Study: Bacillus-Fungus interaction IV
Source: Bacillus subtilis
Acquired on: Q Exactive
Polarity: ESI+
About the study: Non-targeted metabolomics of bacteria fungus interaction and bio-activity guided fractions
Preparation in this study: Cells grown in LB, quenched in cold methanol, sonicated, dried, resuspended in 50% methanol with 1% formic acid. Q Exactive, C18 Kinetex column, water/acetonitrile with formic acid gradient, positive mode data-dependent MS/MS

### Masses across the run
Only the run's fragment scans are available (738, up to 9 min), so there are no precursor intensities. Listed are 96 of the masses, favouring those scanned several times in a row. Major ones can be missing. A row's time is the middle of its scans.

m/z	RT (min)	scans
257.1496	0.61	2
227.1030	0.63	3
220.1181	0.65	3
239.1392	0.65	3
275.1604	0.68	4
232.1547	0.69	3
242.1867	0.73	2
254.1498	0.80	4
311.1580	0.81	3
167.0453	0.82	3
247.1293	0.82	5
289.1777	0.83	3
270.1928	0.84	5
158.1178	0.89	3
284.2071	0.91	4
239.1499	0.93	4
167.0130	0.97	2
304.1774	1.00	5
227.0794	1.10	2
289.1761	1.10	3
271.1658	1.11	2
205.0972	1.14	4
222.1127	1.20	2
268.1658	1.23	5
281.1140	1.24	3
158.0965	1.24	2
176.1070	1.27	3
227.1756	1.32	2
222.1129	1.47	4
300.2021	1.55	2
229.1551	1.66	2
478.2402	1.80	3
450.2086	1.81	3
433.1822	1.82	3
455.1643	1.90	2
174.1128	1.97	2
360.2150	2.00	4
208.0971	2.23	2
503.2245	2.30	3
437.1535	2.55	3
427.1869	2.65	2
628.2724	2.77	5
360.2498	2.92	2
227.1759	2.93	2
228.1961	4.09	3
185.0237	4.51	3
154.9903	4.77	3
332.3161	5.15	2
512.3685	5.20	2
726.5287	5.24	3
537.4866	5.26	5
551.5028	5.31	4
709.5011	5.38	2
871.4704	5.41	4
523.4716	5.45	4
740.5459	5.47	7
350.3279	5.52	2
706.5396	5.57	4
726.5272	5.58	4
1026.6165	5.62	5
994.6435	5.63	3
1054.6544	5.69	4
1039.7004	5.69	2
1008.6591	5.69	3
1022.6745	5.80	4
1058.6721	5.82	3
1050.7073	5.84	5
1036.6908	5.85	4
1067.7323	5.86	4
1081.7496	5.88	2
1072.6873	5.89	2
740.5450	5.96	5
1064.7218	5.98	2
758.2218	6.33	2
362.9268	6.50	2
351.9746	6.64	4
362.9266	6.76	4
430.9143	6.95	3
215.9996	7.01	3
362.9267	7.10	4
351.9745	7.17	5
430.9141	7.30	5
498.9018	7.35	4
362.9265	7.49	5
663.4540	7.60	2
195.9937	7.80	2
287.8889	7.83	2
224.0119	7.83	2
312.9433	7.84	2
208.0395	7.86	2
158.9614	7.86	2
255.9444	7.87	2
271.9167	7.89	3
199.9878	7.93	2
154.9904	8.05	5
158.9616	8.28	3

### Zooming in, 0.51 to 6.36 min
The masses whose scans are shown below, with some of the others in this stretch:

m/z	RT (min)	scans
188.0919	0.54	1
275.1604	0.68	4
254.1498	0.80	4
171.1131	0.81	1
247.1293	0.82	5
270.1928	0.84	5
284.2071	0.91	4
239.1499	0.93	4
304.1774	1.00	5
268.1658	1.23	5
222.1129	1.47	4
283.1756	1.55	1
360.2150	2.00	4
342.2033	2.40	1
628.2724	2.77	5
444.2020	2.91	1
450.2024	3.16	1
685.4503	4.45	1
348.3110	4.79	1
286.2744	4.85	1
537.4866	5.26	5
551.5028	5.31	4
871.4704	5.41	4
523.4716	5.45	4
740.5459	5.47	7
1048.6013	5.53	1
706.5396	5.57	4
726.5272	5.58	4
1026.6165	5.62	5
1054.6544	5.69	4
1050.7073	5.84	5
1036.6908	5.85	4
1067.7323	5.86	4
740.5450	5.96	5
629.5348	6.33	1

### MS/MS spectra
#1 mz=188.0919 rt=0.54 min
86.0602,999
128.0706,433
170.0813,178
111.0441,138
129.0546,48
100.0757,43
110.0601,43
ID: Ion C8H14NO4+, likely [M+H]+ of C8H13NO4; structure open. (p = 0.91).
Assigned peaks:
86.0602 = C4H8NO+
100.0757 = C5H10NO+
110.0601 = C6H8NO+
111.0441 = C6H7O2+
128.0706 = C6H10NO2+
129.0546 = C6H9O3+
170.0813 = C8H12NO3+

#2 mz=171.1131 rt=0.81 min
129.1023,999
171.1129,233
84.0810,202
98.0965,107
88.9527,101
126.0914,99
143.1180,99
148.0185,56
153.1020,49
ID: Ion formula C8H15N2O2+; adduct and structure open. (p = 1.00).
Assigned peaks:
84.0810 = C5H10N+
98.0965 = C6H12N+
126.0914 = C7H12NO+
129.1023 = C6H13N2O+
143.1180 = C7H15N2O+
153.1020 = C8H13N2O+
171.1129 = C8H15N2O2+ precursor

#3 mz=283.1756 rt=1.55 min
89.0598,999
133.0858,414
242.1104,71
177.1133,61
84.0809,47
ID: Hexaethylene glycol, OCCOCCOCCOCCOCCOCCO; C12H26O7, [M+H]+. No standard was run. (p = 0.94). Likely class: Organooxygen compounds.
Ranked candidates for C12H26O7 [M+H]+:
Hexaethylene glycol, OCCOCCOCCOCCOCCOCCO 94%
something else 6%
Assigned peaks:
89.0598 = C4H9O2+
133.0858 = C6H13O3+
177.1133 = C8H17O4+

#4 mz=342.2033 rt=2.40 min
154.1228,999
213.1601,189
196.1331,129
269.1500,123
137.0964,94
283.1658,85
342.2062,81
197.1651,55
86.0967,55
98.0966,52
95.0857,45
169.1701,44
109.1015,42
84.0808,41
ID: Ion C16H28N3O5+, likely [M+H]+ of C16H27N3O5; structure open. (p = 0.74). Likely class: Carboxylic acids and derivatives.
Ranked candidates for C16H27N3O5 [M+H]+:
CC(=O)NCC1(CC(=O)NC(CCC(N)=O)C(=O)O)CCCCC1 (in silico) 11%
something else 89%
Assigned peaks:
84.0808 = C5H10N+
86.0967 = C5H12N+
95.0857 = C7H11+
98.0966 = C6H12N+
109.1015 = C8H13+
137.0964 = C9H13O+
154.1228 = C9H16NO+
169.1701 = C10H21N2+
196.1331 = C11H18NO2+
197.1651 = C11H21N2O+
213.1601 = C11H21N2O2+
269.1500 = C13H21N2O4+
283.1658 = C14H23N2O4+
342.2062 = C16H28N3O5+ precursor

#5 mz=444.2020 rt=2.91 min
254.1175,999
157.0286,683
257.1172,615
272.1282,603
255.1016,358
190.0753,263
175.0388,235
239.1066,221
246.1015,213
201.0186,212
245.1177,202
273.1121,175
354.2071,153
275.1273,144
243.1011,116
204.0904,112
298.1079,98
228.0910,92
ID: Ion formula probably C24H30NO7+. (p = 0.53).
Assigned peaks:
175.0388 = C10H7O3+
239.1066 = C16H15O2+
243.1011 = C15H15O3+
245.1177 = C15H17O3+
254.1175 = C16H16NO2+
255.1016 = C16H15O3+
257.1172 = C16H17O3+
272.1282 = C16H18NO3+
273.1121 = C16H17O4+
275.1273 = C16H19O4+
298.1079 = C17H16NO4+
354.2071 = C22H28NO3+

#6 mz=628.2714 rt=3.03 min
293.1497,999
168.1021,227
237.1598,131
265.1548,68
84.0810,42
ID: Tentative formulas, best first: C28H42N3O13+ 0.43. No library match.

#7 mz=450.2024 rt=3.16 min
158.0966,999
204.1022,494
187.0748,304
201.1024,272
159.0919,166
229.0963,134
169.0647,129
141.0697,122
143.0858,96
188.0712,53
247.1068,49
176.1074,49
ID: Ion formula probably C25H28N3O5+. (p = 0.86).
Assigned peaks:
141.0697 = C11H9+
143.0858 = C11H11+
158.0966 = C11H12N+
159.0919 = C10H11N2+
169.0647 = C12H9O+
176.1074 = C11H14NO+
187.0748 = C12H11O2+
188.0712 = C11H10NO2+
201.1024 = C12H13N2O+
204.1022 = C12H14NO2+

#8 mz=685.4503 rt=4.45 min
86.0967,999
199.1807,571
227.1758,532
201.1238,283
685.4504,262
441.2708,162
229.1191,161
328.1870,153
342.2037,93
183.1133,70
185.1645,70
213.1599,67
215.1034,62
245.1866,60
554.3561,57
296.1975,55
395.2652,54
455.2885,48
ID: Ion C33H61N6O9+, likely [M+H]+ of C33H60N6O9; structure open. (p = 0.84). Likely class: Carboxylic acids and derivatives. This scan alone may not settle the call.
Assigned peaks:
86.0967 = C5H12N+
183.1133 = C9H15N2O2+
185.1645 = C10H21N2O+
199.1807 = C11H23N2O+
201.1238 = C9H17N2O3+
213.1599 = C11H21N2O2+
227.1758 = C12H23N2O2+
245.1866 = C12H25N2O3+
296.1975 = C15H26N3O3+
328.1870 = C15H26N3O5+
342.2037 = C16H28N3O5+
441.2708 = C21H37N4O6+
554.3561 = C27H48N5O7+
685.4504 = C33H61N6O9+ precursor

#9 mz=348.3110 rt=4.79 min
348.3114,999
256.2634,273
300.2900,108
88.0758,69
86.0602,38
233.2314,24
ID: Ion formula probably C19H42NO4+. (p = 0.85).
Assigned peaks:
86.0602 = C4H8NO+
88.0758 = C4H10NO+
256.2634 = C16H34NO+
300.2900 = C18H38NO2+
348.3114 = C19H42NO4+ precursor

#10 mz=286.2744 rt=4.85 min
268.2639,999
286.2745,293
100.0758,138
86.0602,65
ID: Ion C17H36NO2+, likely [M+H]+ of C17H35NO2; structure open. (p = 0.89).
Assigned peaks:
86.0602 = C4H8NO+
100.0758 = C5H10NO+
268.2639 = C17H34NO+
286.2745 = C17H36NO2+ precursor

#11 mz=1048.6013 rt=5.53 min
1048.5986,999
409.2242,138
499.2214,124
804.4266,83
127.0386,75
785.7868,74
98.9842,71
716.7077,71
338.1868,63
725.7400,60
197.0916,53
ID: Ion C50H87N7NaO13S+, likely [M+Na]+ of C50H87N7O13S; structure open. Another ion of the same compound would help confirm this. (p = 0.76).
Assigned peaks:
127.0386 = C6H7O3+
197.0916 = C9H13N2O3+
1048.5986 = C50H87N7NaO13S+ precursor

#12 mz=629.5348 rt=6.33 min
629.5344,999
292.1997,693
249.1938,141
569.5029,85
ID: Ion formula probably C36H70N4NaO3+. (p = 0.56).
Assigned peaks:
249.1938 = C13H26N2NaO+
292.1997 = C14H27N3NaO2+
569.5029 = C35H66N2NaO2+
629.5344 = C36H70N4NaO3+ precursor

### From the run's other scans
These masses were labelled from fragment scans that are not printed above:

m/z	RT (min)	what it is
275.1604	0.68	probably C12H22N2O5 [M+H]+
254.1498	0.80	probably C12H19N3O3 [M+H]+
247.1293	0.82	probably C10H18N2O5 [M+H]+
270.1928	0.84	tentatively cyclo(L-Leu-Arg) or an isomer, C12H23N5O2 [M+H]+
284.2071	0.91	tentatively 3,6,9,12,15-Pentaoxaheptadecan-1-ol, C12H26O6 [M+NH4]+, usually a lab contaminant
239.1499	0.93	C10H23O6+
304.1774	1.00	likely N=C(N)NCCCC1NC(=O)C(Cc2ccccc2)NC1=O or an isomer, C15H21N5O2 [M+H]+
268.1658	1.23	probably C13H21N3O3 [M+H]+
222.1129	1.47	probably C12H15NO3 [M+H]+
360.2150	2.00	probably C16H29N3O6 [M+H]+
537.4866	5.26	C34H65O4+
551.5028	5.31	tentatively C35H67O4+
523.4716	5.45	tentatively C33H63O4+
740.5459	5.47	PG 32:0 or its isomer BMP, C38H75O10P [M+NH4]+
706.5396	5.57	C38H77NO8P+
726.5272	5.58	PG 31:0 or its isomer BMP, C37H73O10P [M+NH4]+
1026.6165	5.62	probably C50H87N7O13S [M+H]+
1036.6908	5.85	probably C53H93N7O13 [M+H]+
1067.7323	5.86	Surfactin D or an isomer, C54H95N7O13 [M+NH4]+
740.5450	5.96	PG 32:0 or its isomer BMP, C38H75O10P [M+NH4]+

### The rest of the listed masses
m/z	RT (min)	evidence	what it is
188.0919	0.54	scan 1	probably C8H13NO4 [M+H]+
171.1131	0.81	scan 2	C8H15N2O2+
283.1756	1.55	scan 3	Hexaethylene glycol, C12H26O7 [M+H]+, usually a lab contaminant
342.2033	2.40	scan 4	probably C16H27N3O5 [M+H]+
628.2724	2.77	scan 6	unassigned
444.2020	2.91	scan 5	tentatively C24H30NO7+
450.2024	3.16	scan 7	tentatively C25H28N3O5+
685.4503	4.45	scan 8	probably C33H60N6O9 [M+H]+
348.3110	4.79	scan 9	tentatively C19H42NO4+
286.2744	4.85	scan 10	probably C17H35NO2 [M+H]+
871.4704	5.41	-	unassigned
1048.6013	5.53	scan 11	probably C50H87N7O13S [M+Na]+
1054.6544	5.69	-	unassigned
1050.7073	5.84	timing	probably [M+H]+ of the molecule that gives 1067.7323 (Surfactin D or an isomer)
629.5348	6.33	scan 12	tentatively C36H70N4NaO3+

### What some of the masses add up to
- At 5.86 min, 2 masses probably come from one molecule, Surfactin D or an isomer (C54H95N7O13): 1067.7323 [M+NH4]+ and 1050.7073 [M+H]+.